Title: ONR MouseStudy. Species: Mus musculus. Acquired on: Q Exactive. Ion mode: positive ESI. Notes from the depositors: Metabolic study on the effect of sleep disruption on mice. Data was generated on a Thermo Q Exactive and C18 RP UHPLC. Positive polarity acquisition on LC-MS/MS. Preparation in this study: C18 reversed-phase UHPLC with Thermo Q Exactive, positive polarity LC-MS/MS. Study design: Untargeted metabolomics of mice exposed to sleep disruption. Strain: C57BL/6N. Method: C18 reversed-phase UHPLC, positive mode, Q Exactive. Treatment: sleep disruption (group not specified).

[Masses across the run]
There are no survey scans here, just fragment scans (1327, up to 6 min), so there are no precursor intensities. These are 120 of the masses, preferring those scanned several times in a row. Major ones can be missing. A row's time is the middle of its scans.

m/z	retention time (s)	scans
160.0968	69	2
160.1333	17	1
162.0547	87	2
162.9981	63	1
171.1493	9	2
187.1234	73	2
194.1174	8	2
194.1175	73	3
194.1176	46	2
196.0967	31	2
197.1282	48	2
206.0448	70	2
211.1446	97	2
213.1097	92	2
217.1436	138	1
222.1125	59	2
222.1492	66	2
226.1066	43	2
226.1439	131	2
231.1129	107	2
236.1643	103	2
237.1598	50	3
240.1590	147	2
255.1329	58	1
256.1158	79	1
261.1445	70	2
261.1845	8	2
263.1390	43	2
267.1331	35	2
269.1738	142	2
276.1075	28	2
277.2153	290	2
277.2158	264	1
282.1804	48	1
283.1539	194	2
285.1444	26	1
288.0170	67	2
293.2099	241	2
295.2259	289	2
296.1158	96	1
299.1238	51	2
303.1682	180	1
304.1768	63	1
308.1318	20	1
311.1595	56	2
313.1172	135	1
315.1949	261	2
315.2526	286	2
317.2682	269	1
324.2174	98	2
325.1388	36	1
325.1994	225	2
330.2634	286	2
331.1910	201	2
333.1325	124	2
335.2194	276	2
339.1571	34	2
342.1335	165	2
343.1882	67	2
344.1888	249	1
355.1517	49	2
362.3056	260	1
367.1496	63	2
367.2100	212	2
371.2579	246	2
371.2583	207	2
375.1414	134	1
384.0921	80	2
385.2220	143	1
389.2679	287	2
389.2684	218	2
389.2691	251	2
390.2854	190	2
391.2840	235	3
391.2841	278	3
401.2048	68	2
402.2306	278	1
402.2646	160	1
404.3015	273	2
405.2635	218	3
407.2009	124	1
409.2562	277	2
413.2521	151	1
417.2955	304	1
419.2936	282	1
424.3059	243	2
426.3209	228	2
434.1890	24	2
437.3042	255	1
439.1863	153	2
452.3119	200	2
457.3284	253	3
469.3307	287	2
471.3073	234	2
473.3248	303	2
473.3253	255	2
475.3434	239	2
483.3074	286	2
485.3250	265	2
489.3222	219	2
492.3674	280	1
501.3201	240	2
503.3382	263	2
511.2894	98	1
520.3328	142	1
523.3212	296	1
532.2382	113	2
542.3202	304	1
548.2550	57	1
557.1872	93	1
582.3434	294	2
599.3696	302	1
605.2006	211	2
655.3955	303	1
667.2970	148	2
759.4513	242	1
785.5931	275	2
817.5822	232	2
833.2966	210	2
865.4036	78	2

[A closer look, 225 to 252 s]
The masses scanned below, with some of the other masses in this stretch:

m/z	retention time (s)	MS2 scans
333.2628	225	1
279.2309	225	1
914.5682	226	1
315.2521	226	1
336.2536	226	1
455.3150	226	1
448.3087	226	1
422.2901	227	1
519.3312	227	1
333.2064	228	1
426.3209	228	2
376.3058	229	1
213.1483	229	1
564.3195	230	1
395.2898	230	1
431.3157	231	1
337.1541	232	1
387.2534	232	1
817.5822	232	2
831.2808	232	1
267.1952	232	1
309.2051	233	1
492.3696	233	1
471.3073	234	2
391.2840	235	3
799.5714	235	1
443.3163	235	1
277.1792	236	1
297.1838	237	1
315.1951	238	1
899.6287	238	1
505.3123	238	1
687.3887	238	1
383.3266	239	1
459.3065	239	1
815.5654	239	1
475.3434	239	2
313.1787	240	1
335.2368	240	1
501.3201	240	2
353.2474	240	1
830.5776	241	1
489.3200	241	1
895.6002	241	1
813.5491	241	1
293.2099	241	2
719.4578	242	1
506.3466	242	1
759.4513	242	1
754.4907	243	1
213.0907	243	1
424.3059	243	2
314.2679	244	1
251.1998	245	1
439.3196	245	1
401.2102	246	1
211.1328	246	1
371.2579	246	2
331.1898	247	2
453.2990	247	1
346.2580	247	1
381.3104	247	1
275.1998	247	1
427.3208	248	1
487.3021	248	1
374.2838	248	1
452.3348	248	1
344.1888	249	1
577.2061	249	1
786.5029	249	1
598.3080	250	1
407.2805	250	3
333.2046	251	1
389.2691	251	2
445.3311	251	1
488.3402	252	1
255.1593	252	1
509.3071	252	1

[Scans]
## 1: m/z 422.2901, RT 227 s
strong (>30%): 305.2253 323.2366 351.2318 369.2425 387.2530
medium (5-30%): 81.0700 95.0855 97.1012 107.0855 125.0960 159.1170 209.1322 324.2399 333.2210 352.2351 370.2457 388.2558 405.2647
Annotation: [M+NH4]+ of C24H36O5; a weak lead is 3a-7,12-diketo-cholanic-acid, CC(CCC(=O)O)C1CCC2C3C(=O)CC4CC(O)CCC4(C)C3CC(=O)C12C or something close to it. Likely class: Steroids and steroid derivatives.
Fragment ions: 405.2647: C24H37O5+ (loss of NH3) | 387.2530: C24H35O4+ (loss of H2O + NH3) | 369.2425: C24H33O3+ (loss of 2 H2O + NH3) | 351.2318: C24H31O2+ | 333.2210: C24H29O+ | 323.2366: C23H31O+ | 305.2253: C23H29+ | 209.1322: C16H17+ | 159.1170: C12H15+ | 125.0960: C8H13O+ | 107.0855: C8H11+ | 97.1012: C7H13+ | 95.0855: C7H11+ | 81.0700: C6H9+
Structure candidates for C24H36O5 [M+NH4]+, most likely first: 3a-7,12-diketo-cholanic-acid, CC(CCC(=O)O)C1CCC2C3C(=O)CC4CC(O)CCC4(C)C3CC(=O)C12C (0.33) | 3alpha-Hydroxy-1,7-dioxo-5beta-cholan-24-oic Acid, CC(CCC(=O)O)C1CCC2C3C(=O)CC4CC(O)CC(=O)C4(C)C3CCC12C (0.05) | CC(CCC(=O)O)C1CCC2C3CC(=O)C4CC(=O)CCC4(C)C3CC(O)C12C (0.03) | none of these (0.59)

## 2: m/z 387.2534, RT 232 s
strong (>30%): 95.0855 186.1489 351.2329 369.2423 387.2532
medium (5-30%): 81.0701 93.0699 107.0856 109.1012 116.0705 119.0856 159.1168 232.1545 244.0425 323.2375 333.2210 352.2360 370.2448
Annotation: Elutes with scan 1, and together they fit one molecule, C24H36O5, as [M+NH4]+ there and [M+H-H2O]+ here. So this ion is probably C24H35O4+.
Fragment ions: 387.2532: precursor | 369.2423: C24H33O3+ (loss of H2O) | 351.2329: C24H31O2+ (loss of 2 H2O) | 333.2210: C24H29O+ (loss of 3 H2O) | 323.2375: C23H31O+ (loss of CH2O2 + H2O) | 159.1168: C12H15+ | 119.0856: C9H11+ | 109.1012: C8H13+ | 107.0856: C8H11+ | 95.0855: C7H11+ | 93.0699: C7H9+ | 81.0701: C6H9+
Structure candidates for C24H34O4 [M+H]+, most likely first: Bufalin, CC12CCC(O)CC1CCC1C2CCC2(C)C(c3ccc(=O)oc3)CCC12O (0.10) | 3,12-Dioxo-5beta-chol-8(14)-en-24-oic Acid, CC(CCC(=O)O)C1CCC2=C3CCC4CC(=O)CCC4(C)C3CC(=O)C21C (0.10) | 3,12-Dioxo-5beta-chol-14-en-24-oic Acid, CC(CCC(=O)O)C1CC=C2C3CCC4CC(=O)CCC4(C)C3CC(=O)C21C (0.06) | none of these (0.74)

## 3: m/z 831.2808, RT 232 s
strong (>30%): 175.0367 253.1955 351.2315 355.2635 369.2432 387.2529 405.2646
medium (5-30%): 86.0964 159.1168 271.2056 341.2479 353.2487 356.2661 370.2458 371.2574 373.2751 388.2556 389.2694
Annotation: Small ions: 159.1168 C12H15+, 86.0964 C5H12N+.

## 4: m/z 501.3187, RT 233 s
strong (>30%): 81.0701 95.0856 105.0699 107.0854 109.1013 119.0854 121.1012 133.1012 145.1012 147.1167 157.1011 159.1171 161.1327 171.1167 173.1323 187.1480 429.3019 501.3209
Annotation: The ion is C30H45O6+. Likely class: Prenol lipids.
Fragment ions: 501.3209: precursor | 429.3019: C27H41O4+ (loss of C3H4O2) | 187.1480: C14H19+ | 173.1323: C13H17+ | 171.1167: C13H15+ | 161.1327: C12H17+ | 159.1171: C12H15+ | 157.1011: C12H13+ | 147.1167: C11H15+ | 145.1012: C11H13+ | 133.1012: C10H13+ | 119.0854: C9H11+ | 109.1013: C8H13+ | 107.0854: C8H11+ | 105.0699: C8H9+ | 95.0856: C7H11+ | 81.0701: C6H9+

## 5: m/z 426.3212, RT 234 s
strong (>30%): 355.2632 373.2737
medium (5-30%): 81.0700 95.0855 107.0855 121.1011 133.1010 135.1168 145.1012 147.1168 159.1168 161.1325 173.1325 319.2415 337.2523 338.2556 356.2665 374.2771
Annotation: [M+NH4]+ of C24H40O5. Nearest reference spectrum cholic acid, CC(CCC(=O)O)C1CCC2C3C(O)CC4CC(O)CCC4(C)C3CC(O)C12C; the fit is partial, so an isomer is as likely.
Fragment ions: 373.2737: C24H37O3+ (loss of 2 H2O + NH3) | 355.2632: C24H35O2+ | 337.2523: C24H33O+ | 173.1325: C13H17+ | 161.1325: C12H17+ | 159.1168: C12H15+ | 147.1168: C11H15+ | 145.1012: C11H13+ | 135.1168: C10H15+ | 133.1010: C10H13+ | 107.0855: C8H11+ | 95.0855: C7H11+ | 81.0700: C6H9+

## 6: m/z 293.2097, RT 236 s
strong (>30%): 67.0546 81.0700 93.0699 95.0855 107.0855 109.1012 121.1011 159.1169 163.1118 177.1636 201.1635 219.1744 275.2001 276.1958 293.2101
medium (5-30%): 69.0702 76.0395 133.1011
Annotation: The ion is C18H29O3+.
Fragment ions: 293.2101: precursor | 275.2001: C18H27O2+ (loss of H2O) | 219.1744: C15H23O+ (loss of C3H6O2) | 201.1635: C15H21+ (loss of C3H8O3) | 177.1636: C13H21+ | 163.1118: C11H15O+ | 159.1169: C12H15+ | 133.1011: C10H13+ | 109.1012: C8H13+ | 107.0855: C8H11+ | 95.0855: C7H11+ | 93.0699: C7H9+ | 81.0700: C6H9+ | 69.0702: C5H9+ | 67.0546: C5H7+

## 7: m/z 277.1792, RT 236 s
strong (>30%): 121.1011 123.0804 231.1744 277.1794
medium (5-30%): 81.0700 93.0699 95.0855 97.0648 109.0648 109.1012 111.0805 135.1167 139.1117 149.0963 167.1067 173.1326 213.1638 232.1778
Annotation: The ion is C17H25O3+.
Fragment ions: 277.1794: precursor | 231.1744: C16H23O+ (loss of CH2O2) | 213.1638: C16H21+ (loss of CH2O2 + H2O) | 173.1326: C13H17+ | 167.1067: C10H15O2+ | 149.0963: C10H13O+ | 139.1117: C9H15O+ | 135.1167: C10H15+ | 123.0804: C8H11O+ | 111.0805: C7H11O+ | 109.1012: C8H13+ | 109.0648: C7H9O+ | 97.0648: C6H9O+ | 95.0855: C7H11+ | 93.0699: C7H9+ | 81.0700: C6H9+

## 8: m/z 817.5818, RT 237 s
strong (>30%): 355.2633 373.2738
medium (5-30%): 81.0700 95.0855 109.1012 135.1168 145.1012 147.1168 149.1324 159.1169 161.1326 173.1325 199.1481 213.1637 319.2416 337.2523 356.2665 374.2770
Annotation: Appears at about the same time as scan 5, and together they fit one molecule, C24H40O5, as [M+NH4]+ there and [2M+H]+ here. That would make the ion C48H81O10+.
Fragment ions: 373.2738: C24H37O3+ | 355.2633: C24H35O2+ | 337.2523: C24H33O+ | 319.2416: C24H31+ | 213.1637: C16H21+ | 199.1481: C15H19+ | 173.1325: C13H17+ | 161.1326: C12H17+ | 159.1169: C12H15+ | 149.1324: C11H17+ | 147.1168: C11H15+ | 145.1012: C11H13+ | 135.1168: C10H15+ | 109.1012: C8H13+ | 95.0855: C7H11+ | 81.0700: C6H9+

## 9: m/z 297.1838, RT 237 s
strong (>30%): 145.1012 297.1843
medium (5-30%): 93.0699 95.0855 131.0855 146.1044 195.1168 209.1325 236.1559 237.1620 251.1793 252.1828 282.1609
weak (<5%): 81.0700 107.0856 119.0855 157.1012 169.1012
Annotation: The ion is C20H25O2+.
Fragment ions: 297.1843: precursor | 282.1609: C19H22O2+• | 251.1793: C19H23+ (loss of CH2O2) | 236.1559: C18H20+• | 209.1325: C16H17+ (loss of C4H8O2) | 195.1168: C15H15+ | 169.1012: C13H13+ | 157.1012: C12H13+ | 145.1012: C11H13+ | 131.0855: C10H11+ | 119.0855: C9H11+ | 107.0856: C8H11+ | 95.0855: C7H11+ | 93.0699: C7H9+ | 81.0700: C6H9+

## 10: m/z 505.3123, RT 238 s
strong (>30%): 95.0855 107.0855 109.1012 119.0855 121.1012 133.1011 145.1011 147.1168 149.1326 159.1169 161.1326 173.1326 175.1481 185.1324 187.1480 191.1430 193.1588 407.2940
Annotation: C29H45O7+; most likely C29H44O7 as [M+H]+. No structure assigned.
Fragment ions: 407.2940: C28H39O2+ | 193.1588: C13H21O+ | 191.1430: C13H19O+ | 187.1480: C14H19+ | 185.1324: C14H17+ | 175.1481: C13H19+ | 173.1326: C13H17+ | 161.1326: C12H17+ | 159.1169: C12H15+ | 149.1326: C11H17+ | 147.1168: C11H15+ | 145.1011: C11H13+ | 133.1011: C10H13+ | 119.0855: C9H11+ | 109.1012: C8H13+ | 107.0855: C8H11+ | 95.0855: C7H11+

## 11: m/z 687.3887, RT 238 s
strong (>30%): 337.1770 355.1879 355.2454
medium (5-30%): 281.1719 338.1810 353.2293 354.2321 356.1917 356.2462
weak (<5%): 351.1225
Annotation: The ion is C40H56NaO8+.
Fragment ions: 355.2454: C18H36NaO5+ | 355.1879: C20H28NaO4+ | 353.2293: C18H34NaO5+ | 351.1225: C21H19O5+ | 337.1770: C20H26NaO3+ | 281.1719: C14H26NaO4+

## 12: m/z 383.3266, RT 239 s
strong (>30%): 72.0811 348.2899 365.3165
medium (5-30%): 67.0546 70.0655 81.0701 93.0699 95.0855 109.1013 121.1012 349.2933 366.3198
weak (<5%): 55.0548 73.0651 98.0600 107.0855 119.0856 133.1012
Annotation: C22H43N2O3+; most likely C22H42N2O3 as [M+H]+. No structure assigned.
Fragment ions: 365.3165: C22H41N2O2+ (loss of H2O) | 348.2899: C22H38NO2+ (loss of H2O + NH3) | 133.1012: C10H13+ | 109.1013: C8H13+ | 107.0855: C8H11+ | 98.0600: C5H8NO+ | 95.0855: C7H11+ | 93.0699: C7H9+ | 81.0701: C6H9+ | 73.0651: C4H9O+ | 72.0811: C4H10N+ | 70.0655: C4H8N+ | 67.0546: C5H7+ | 55.0548: C4H7+

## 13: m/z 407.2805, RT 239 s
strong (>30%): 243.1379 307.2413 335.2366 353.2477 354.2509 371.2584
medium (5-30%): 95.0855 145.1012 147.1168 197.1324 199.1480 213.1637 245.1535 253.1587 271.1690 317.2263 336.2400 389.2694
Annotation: C24H38O5, seen as [M+H]+. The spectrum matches 3-alpha-7-beta-12-keto, CC(CCC(=O)O)C1CCC2C3C(O)CC4CC(O)CCC4(C)C3CC(=O)C12C (MSI level 2). (Lipids and lipid-like molecules > Steroids and steroid derivatives).
Fragment ions: 389.2694: C24H37O4+ (loss of H2O) | 371.2584: C24H35O3+ (loss of 2 H2O) | 353.2477: C24H33O2+ (loss of 3 H2O) | 335.2366: C24H31O+ | 317.2263: C24H29+ | 307.2413: C23H31+ | 245.1535: C16H21O2+ | 213.1637: C16H21+ | 199.1480: C15H19+ | 197.1324: C15H17+ | 147.1168: C11H15+ | 145.1012: C11H13+ | 95.0855: C7H11+

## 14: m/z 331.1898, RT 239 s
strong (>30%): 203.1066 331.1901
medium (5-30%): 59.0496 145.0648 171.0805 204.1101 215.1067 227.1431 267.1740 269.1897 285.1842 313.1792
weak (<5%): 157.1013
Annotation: The ion is C20H27O4+. Likely class: Prenol lipids.
Fragment ions: 331.1901: precursor | 313.1792: C20H25O3+ (loss of H2O) | 285.1842: C19H25O2+ (loss of CH2O2) | 269.1897: C19H25O+ (loss of CH2O3) | 267.1740: C19H23O+ (loss of CH2O2 + H2O) | 227.1431: C16H19O+ | 215.1067: C14H15O2+ | 203.1066: C13H15O2+ | 171.0805: C12H11O+ | 145.0648: C10H9O+ | 59.0496: C3H7O+

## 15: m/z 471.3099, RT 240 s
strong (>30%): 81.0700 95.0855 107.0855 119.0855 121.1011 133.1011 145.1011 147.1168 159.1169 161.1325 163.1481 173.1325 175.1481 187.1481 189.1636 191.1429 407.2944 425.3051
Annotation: Level 3: related to the [M+H-H2O]+ ion of Arjungenin, CC1(C)CCC2(C(=O)O)CCC3(C)C(=CCC4C5(C)CC(O)C(O)C(C)(CO)C5CCC43C)C2C1O, with -CH4 (-16.0313 Da). That gives C29H43O5+. The link is tentative.
Fragment ions: 425.3051: C28H41O3+ (loss of CH2O2) | 191.1429: C13H19O+ | 189.1636: C14H21+ | 187.1481: C14H19+ | 175.1481: C13H19+ | 173.1325: C13H17+ | 163.1481: C12H19+ | 161.1325: C12H17+ | 159.1169: C12H15+ | 147.1168: C11H15+ | 145.1011: C11H13+ | 133.1011: C10H13+ | 119.0855: C9H11+ | 107.0855: C8H11+ | 95.0855: C7H11+

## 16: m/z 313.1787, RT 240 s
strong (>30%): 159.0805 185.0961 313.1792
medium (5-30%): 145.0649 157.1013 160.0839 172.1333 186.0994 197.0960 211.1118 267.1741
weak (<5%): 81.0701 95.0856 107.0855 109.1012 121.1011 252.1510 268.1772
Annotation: The ion is C20H25O3+. Likely class: Prenol lipids.
Fragment ions: 313.1792: precursor | 267.1741: C19H23O+ (loss of CH2O2) | 211.1118: C15H15O+ | 197.0960: C14H13O+ | 185.0961: C13H13O+ | 159.0805: C11H11O+ | 157.1013: C12H13+ | 145.0649: C10H9O+ | 107.0855: C8H11+ | 95.0856: C7H11+ | 81.0701: C6H9+

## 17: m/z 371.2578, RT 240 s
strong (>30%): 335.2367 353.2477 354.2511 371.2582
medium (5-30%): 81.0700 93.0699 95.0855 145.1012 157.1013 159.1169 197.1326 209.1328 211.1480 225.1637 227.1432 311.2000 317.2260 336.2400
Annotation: Appears at about the same time as scan 13, and the two masses fit one molecule, C24H38O5, as [M+H]+ there and [M+H-2H2O]+ here. So this ion is probably C24H35O3+.
Fragment ions: 371.2582: precursor | 353.2477: C24H33O2+ (loss of H2O) | 335.2367: C24H31O+ (loss of 2 H2O) | 317.2260: C24H29+ (loss of 3 H2O) | 311.2000: C21H27O2+ (loss of C3H8O) | 227.1432: C16H19O+ | 225.1637: C17H21+ | 211.1480: C16H19+ | 209.1328: C16H17+ | 197.1326: C15H17+ | 159.1169: C12H15+ | 157.1013: C12H13+ | 145.1012: C11H13+ | 95.0855: C7H11+ | 93.0699: C7H9+ | 81.0700: C6H9+

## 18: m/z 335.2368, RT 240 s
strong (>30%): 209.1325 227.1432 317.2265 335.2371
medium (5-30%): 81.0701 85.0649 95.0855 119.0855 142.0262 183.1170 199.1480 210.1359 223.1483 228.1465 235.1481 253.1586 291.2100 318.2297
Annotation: Tentative composition C24H31O+. Possibly formed in the source.
Fragment ions: 335.2371: precursor | 317.2265: C24H29+ (loss of H2O) | 291.2100: C22H27+ (loss of C2H4O) | 253.1586: C18H21O+ (loss of C6H10) | 235.1481: C18H19+ | 227.1432: C16H19O+ | 223.1483: C17H19+ | 209.1325: C16H17+ | 199.1480: C15H19+ | 183.1170: C14H15+ | 119.0855: C9H11+ | 95.0855: C7H11+ | 85.0649: C5H9O+ | 81.0701: C6H9+

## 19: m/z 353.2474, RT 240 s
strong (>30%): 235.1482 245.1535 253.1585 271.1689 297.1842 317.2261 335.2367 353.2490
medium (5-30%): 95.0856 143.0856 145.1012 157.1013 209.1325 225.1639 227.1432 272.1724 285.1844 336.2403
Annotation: The ion is C24H33O2+. Likely class: Steroids and steroid derivatives.
Fragment ions: 353.2490: precursor | 335.2367: C24H31O+ (loss of H2O) | 317.2261: C24H29+ (loss of 2 H2O) | 297.1842: C20H25O2+ (loss of C4H8) | 285.1844: C19H25O2+ (loss of C5H8) | 271.1689: C18H23O2+ (loss of C6H10) | 253.1585: C18H21O+ | 245.1535: C16H21O2+ | 235.1482: C18H19+ | 227.1432: C16H19O+ | 225.1639: C17H21+ | 209.1325: C16H17+ | 157.1013: C12H13+ | 145.1012: C11H13+ | 143.0856: C11H11+ | 95.0856: C7H11+

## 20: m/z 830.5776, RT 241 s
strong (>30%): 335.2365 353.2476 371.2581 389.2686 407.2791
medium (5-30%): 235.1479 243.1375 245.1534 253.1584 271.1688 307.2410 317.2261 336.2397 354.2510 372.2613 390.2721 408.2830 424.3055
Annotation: [2M+NH4]+ of C24H38O5; probably 3-Dehydrocholic acid, CC(CCC(=O)O)C1CCC2C3C(O)CC4CC(=O)CCC4(C)C3CC(O)C12C or a near isomer. Likely class: Steroids and steroid derivatives. Another ion of the same compound would help confirm this.
Fragment ions: 424.3055: C24H42NO5+ | 407.2791: C24H39O5+ | 389.2686: C24H37O4+ | 371.2581: C24H35O3+ | 353.2476: C24H33O2+ | 335.2365: C24H31O+ | 317.2261: C24H29+ | 307.2410: C23H31+ | 271.1688: C18H23O2+ | 253.1584: C18H21O+ | 245.1534: C16H21O2+ | 243.1375: C16H19O2+ | 235.1479: C18H19+

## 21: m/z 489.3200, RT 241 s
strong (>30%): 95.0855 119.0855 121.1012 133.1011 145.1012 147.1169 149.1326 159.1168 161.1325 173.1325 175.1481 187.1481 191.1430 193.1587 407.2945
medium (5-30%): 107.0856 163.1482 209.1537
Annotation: The ion is C29H45O6+.
Fragment ions: 407.2945: C28H39O2+ | 209.1537: C13H21O2+ | 193.1587: C13H21O+ | 191.1430: C13H19O+ | 187.1481: C14H19+ | 175.1481: C13H19+ | 173.1325: C13H17+ | 163.1482: C12H19+ | 161.1325: C12H17+ | 159.1168: C12H15+ | 149.1326: C11H17+ | 147.1169: C11H15+ | 145.1012: C11H13+ | 133.1011: C10H13+ | 119.0855: C9H11+ | 107.0856: C8H11+ | 95.0855: C7H11+

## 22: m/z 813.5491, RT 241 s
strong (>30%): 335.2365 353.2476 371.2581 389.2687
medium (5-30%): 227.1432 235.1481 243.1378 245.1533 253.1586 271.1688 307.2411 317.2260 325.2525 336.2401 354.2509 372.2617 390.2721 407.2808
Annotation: Appears at about the same time as scan 20, and the two masses fit one molecule, C24H38O5, as [2M+NH4]+ there and [2M+H]+ here. The ion is then C48H77O10+.
Fragment ions: 407.2808: C24H39O5+ | 389.2687: C24H37O4+ | 371.2581: C24H35O3+ | 353.2476: C24H33O2+ | 335.2365: C24H31O+ | 325.2525: C23H33O+ | 317.2260: C24H29+ | 307.2411: C23H31+ | 271.1688: C18H23O2+ | 253.1586: C18H21O+ | 245.1533: C16H21O2+ | 243.1378: C16H19O2+ | 235.1481: C18H19+ | 227.1432: C16H19O+

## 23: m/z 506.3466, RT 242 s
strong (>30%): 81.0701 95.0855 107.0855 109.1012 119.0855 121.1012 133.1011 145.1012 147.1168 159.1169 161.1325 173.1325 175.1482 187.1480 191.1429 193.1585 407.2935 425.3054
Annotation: C29H48NO6+; most likely C29H44O6 as [M+NH4]+. No structure assigned.
Fragment ions: 425.3054: C28H41O3+ | 407.2935: C28H39O2+ | 193.1585: C13H21O+ | 191.1429: C13H19O+ | 187.1480: C14H19+ | 175.1482: C13H19+ | 173.1325: C13H17+ | 161.1325: C12H17+ | 159.1169: C12H15+ | 147.1168: C11H15+ | 145.1012: C11H13+ | 133.1011: C10H13+ | 119.0855: C9H11+ | 109.1012: C8H13+ | 107.0855: C8H11+ | 95.0855: C7H11+ | 81.0701: C6H9+
Structure candidates for C29H44O6 [M+NH4]+, most likely first: CC1(C)CCC2(C(=O)O)CCC3=C(CCC4C3(C)CCC3C4(C)CC(O)C(O)C3(C)C(=O)O)C2C1 (0.24) | CC1(C)CC2C3=CCC4C(C)(CC(=O)O)C(C(C)(C)C(=O)O)CCC4(C)C3(C)CCC2(C(=O)O)C1 (0.04) | none of these (0.72)

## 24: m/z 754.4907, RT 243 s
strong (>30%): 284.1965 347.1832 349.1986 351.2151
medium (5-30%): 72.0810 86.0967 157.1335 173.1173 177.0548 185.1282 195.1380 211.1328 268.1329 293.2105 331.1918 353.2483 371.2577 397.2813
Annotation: Small ions: 86.0967 C5H12N+, 72.0810 C4H10N+.

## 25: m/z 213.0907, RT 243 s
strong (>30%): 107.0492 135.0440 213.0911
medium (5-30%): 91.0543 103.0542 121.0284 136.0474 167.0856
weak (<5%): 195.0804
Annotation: The ion is C14H13O2+. Likely class: Stilbenes.
Fragment ions: 213.0911: precursor | 195.0804: C14H11O+ (loss of H2O) | 167.0856: C13H11+ (loss of CH2O2) | 135.0440: C8H7O2+ (loss of C6H6) | 121.0284: C7H5O2+ (loss of C7H8) | 107.0492: C7H7O+ | 103.0542: C8H7+ | 91.0543: C7H7+

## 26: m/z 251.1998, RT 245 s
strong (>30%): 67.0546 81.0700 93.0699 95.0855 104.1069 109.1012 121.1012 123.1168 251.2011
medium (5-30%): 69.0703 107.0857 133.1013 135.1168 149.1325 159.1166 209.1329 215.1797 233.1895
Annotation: The ion is C16H27O2+. Likely class: Fatty Acyls.
Fragment ions: 251.2011: precursor | 233.1895: C16H25O+ (loss of H2O) | 215.1797: C16H23+ (loss of 2 H2O) | 149.1325: C11H17+ | 135.1168: C10H15+ | 133.1013: C10H13+ | 123.1168: C9H15+ | 109.1012: C8H13+ | 107.0857: C8H11+ | 95.0855: C7H11+ | 93.0699: C7H9+ | 81.0700: C6H9+ | 69.0703: C5H9+ | 67.0546: C5H7+

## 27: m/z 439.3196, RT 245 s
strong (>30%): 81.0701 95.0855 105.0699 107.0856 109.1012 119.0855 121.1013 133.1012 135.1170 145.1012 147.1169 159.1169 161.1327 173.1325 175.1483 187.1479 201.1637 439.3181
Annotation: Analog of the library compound (CC(=CCCC(C)C1CCC2(C)C3=CCC4C(C)(C)C(=O)CCC4(C)C3CCC12C)C(=O)O); mass difference -16.0313, -CH4. Likely C29H42O3, observed as [M+H]+. The link is tentative.
Fragment ions: 439.3181: precursor | 201.1637: C15H21+ | 187.1479: C14H19+ | 175.1483: C13H19+ | 173.1325: C13H17+ | 161.1327: C12H17+ | 159.1169: C12H15+ | 147.1169: C11H15+ | 145.1012: C11H13+ | 135.1170: C10H15+ | 133.1012: C10H13+ | 119.0855: C9H11+ | 109.1012: C8H13+ | 107.0856: C8H11+ | 105.0699: C8H9+ | 95.0855: C7H11+ | 81.0701: C6H9+

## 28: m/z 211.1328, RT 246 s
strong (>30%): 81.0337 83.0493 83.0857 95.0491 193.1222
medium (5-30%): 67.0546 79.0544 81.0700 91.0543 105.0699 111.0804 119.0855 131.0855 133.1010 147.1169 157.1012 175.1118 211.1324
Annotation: The ion is C12H19O3+.
Fragment ions: 211.1324: precursor | 193.1222: C12H17O2+ (loss of H2O) | 175.1118: C12H15O+ (loss of 2 H2O) | 157.1012: C12H13+ (loss of 3 H2O) | 147.1169: C11H15+ (loss of CH2O2 + H2O) | 133.1010: C10H13+ (loss of C2H6O3) | 131.0855: C10H11+ | 119.0855: C9H11+ (loss of C3H8O3) | 111.0804: C7H11O+ | 105.0699: C8H9+ | 95.0491: C6H7O+ | 91.0543: C7H7+ | 83.0857: C6H11+ | 83.0493: C5H7O+ | 81.0700: C6H9+ | 81.0337: C5H5O+ | 79.0544: C6H7+ | 67.0546: C5H7+

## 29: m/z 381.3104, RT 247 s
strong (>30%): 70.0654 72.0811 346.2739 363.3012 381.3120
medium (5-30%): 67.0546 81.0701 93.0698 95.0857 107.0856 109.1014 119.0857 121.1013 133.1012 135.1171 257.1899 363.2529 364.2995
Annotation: C22H41N2O3+; most likely C22H40N2O3 as [M+H]+. No structure assigned.
Fragment ions: 381.3120: precursor | 363.3012: C22H39N2O2+ (loss of H2O) | 346.2739: C22H36NO2+ (loss of H2O + NH3) | 135.1171: C10H15+ | 133.1012: C10H13+ | 119.0857: C9H11+ | 109.1014: C8H13+ | 107.0856: C8H11+ | 95.0857: C7H11+ | 93.0698: C7H9+ | 81.0701: C6H9+ | 72.0811: C4H10N+ | 70.0654: C4H8N+ | 67.0546: C5H7+
Structure candidates for C22H40N2O3 [M+H]+, most likely first: CCCCCC(O)C=CC1CCC(=O)C1CCCCC(=O)NCCCCN (in silico) (0.10) | none of these (0.90)

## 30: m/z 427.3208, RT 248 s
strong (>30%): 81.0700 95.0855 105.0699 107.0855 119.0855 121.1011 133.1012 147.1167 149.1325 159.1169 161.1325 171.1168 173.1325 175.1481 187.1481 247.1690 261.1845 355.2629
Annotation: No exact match. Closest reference: 9-acetyl-17-hydroxy-10,14-dimethyl-20-oxahexacyclo[11.9.0.0<2,10>.0<4,9>.0<14, 19>.0<19,21>]docosane, CC(=O)C12CCCCC1CC1C3CC4OC45CC(O)CCC5(C)C3CCC12C ([M+H-H2O]+ 369.2788), shifted by +58.0419 (+C3H6O). That gives C28H43O3+. The link is tentative.
Fragment ions: 261.1845: C17H25O2+ | 247.1690: C16H23O2+ | 187.1481: C14H19+ | 175.1481: C13H19+ | 173.1325: C13H17+ | 171.1168: C13H15+ | 161.1325: C12H17+ | 159.1169: C12H15+ | 149.1325: C11H17+ | 147.1167: C11H15+ | 133.1012: C10H13+ | 119.0855: C9H11+ | 107.0855: C8H11+ | 105.0699: C8H9+ | 95.0855: C7H11+ | 81.0700: C6H9+

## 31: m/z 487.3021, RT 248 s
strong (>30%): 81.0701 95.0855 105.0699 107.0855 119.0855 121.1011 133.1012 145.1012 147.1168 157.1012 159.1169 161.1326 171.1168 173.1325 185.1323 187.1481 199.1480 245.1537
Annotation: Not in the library, but it fragments like ilexgeninA (CC1CCC2(C(=O)O)CCC3(C)C(=CCC4C5(C)CCC(O)C(C)(C(=O)O)C5CCC43C)C2C1(C)O) offset by -16.0313 = -CH4. Formula C29H42O6, [M+H]+. Treat the relationship as a lead only.
Fragment ions: 199.1480: C15H19+ | 187.1481: C14H19+ | 185.1323: C14H17+ | 173.1325: C13H17+ | 171.1168: C13H15+ | 161.1326: C12H17+ | 159.1169: C12H15+ | 157.1012: C12H13+ | 147.1168: C11H15+ | 145.1012: C11H13+ | 133.1012: C10H13+ | 119.0855: C9H11+ | 107.0855: C8H11+ | 105.0699: C8H9+ | 95.0855: C7H11+ | 81.0701: C6H9+

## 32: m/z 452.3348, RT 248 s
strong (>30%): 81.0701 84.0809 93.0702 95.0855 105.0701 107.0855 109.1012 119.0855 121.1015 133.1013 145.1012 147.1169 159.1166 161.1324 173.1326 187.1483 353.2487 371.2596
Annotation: The ion is C26H46NO5+.
Fragment ions: 371.2596: C24H35O3+ | 353.2487: C24H33O2+ | 187.1483: C14H19+ | 173.1326: C13H17+ | 161.1324: C12H17+ | 159.1166: C12H15+ | 147.1169: C11H15+ | 145.1012: C11H13+ | 133.1013: C10H13+ | 119.0855: C9H11+ | 109.1012: C8H13+ | 107.0855: C8H11+ | 105.0701: C8H9+ | 95.0855: C7H11+ | 93.0702: C7H9+ | 81.0701: C6H9+

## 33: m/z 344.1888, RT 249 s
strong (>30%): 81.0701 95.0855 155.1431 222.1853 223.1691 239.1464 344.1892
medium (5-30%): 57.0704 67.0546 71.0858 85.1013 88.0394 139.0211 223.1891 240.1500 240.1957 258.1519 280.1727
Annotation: C17H30NO4S+; most likely C17H29NO4S as [M+H]+. No structure assigned. Likely class: Carboxylic acids and derivatives.
Fragment ions: 344.1892: precursor | 280.1727: C16H26NOS+ (loss of CH2O2 + H2O) | 258.1519: C13H24NO2S+ (loss of C4H6O2) | 240.1957: C14H26NO2+ | 239.1464: C14H23OS+ | 223.1691: C14H23O2+ | 222.1853: C14H24NO+ | 155.1431: C10H19O+ | 139.0211: C7H7OS+ | 95.0855: C7H11+ | 88.0394: C3H6NO2+ | 85.1013: C6H13+ | 81.0701: C6H9+ | 71.0858: C5H11+ | 67.0546: C5H7+ | 57.0704: C4H9+

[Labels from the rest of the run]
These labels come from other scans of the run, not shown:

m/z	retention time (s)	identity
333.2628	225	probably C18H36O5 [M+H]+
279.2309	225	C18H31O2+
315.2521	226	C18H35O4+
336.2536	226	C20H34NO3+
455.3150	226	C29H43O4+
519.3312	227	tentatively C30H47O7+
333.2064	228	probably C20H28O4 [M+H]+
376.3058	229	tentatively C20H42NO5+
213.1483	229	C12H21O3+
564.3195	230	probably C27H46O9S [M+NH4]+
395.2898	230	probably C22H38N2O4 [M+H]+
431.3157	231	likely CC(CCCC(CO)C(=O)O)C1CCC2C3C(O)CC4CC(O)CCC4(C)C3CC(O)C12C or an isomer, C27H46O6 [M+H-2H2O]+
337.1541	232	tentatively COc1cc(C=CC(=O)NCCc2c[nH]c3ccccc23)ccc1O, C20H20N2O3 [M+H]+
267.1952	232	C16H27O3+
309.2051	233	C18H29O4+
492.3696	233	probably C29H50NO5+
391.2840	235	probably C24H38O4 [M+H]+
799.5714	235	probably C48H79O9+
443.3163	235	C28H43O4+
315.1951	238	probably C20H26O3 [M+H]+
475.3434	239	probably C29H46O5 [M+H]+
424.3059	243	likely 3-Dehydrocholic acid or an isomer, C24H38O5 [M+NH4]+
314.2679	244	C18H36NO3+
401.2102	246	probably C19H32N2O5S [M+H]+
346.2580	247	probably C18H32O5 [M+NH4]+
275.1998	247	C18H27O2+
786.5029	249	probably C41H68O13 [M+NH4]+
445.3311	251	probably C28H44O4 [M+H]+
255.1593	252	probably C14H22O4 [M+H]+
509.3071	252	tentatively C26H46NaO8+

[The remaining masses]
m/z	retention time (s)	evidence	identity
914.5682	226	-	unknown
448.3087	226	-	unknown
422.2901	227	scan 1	tentatively 3a-7,12-diketo-cholanic-acid or an isomer, C24H36O5 [M+NH4]+
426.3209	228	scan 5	tentatively cholic acid or an isomer, C24H40O5 [M+NH4]+
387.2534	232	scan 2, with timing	probably [M+H-H2O]+ of the molecule that gives 422.2901 (tentatively 3a-7,12-diketo-cholanic-acid or an isomer)
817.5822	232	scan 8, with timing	probably [2M+H]+ of the molecule that gives 426.3209 (tentatively cholic acid or an isomer)
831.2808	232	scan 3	unknown
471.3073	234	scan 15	C29H43O5+
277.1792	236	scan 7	C17H25O3+
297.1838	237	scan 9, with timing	probably [M+H-H2O]+ of the molecule that gives 315.1951 (C20H26O3)
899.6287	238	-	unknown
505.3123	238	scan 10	probably C29H44O7 [M+H]+
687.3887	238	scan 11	C40H56NaO8+
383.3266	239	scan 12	probably C22H42N2O3 [M+H]+
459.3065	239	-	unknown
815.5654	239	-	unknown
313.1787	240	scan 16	C20H25O3+
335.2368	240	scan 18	tentatively C24H31O+
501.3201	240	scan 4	C30H45O6+
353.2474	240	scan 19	C24H33O2+
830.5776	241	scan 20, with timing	probably [2M+NH4]+ of the molecule that gives 424.3059 (likely 3-Dehydrocholic acid or an isomer)
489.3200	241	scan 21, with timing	probably [M+H]+ of the molecule that gives 506.3466 (C29H44O6)
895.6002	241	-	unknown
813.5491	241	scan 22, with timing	probably [2M+H]+ of the molecule that gives 424.3059 (likely 3-Dehydrocholic acid or an isomer)
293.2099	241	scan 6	C18H29O3+
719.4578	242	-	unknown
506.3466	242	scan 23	probably C29H44O6 [M+NH4]+
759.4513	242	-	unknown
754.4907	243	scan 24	unknown
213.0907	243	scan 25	C14H13O2+
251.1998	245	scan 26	C16H27O2+
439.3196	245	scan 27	probably C29H42O3 [M+H]+
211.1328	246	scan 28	C12H19O3+
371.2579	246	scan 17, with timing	probably [M+H-2H2O]+ of the molecule that gives 407.2805 (putatively 3-alpha-7-beta-12-keto)
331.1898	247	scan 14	C20H27O4+
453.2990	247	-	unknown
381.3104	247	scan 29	probably C22H40N2O3 [M+H]+
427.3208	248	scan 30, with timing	probably [M+H-H2O]+ of the molecule that gives 445.3311 (C28H44O4)
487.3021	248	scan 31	probably C29H42O6 [M+H]+
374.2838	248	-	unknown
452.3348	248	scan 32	C26H46NO5+
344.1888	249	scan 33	probably C17H29NO4S [M+H]+
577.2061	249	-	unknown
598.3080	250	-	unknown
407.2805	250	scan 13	putatively 3-alpha-7-beta-12-keto, C24H38O5 [M+H]+
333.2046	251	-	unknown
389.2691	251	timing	probably [M+H-H2O]+ of the molecule that gives 407.2805 (putatively 3-alpha-7-beta-12-keto)
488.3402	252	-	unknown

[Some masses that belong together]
- At 227 s, 2 masses probably come from one molecule, tentatively 3a-7,12-diketo-cholanic-acid or an isomer (C24H36O5): 422.2901 [M+NH4]+ and 387.2534 [M+H-H2O]+.
- At 228 s, 2 masses probably come from one molecule, tentatively cholic acid or an isomer (C24H40O5): 426.3209 [M+NH4]+ and 817.5822 [2M+H]+.
- At 238 s, 2 masses probably come from one molecule, C20H26O3: 315.1951 [M+H]+ and 297.1838 [M+H-H2O]+.
- At 242 s, 2 masses probably come from one molecule, C29H44O6: 506.3466 [M+NH4]+ and 489.3200 [M+H]+.
- At 243 s, 3 masses probably come from one molecule, likely 3-Dehydrocholic acid or an isomer (C24H38O5): 424.3059 [M+NH4]+, 813.5491 [2M+H]+ and 830.5776 [2M+NH4]+.
- At 250 s, 3 masses probably come from one molecule, putatively 3-alpha-7-beta-12-keto (C24H38O5): 407.2805 [M+H]+, 389.2691 [M+H-H2O]+ and 371.2579 [M+H-2H2O]+.
- At 251 s, 2 masses probably come from one molecule, C28H44O4: 445.3311 [M+H]+ and 427.3208 [M+H-H2O]+.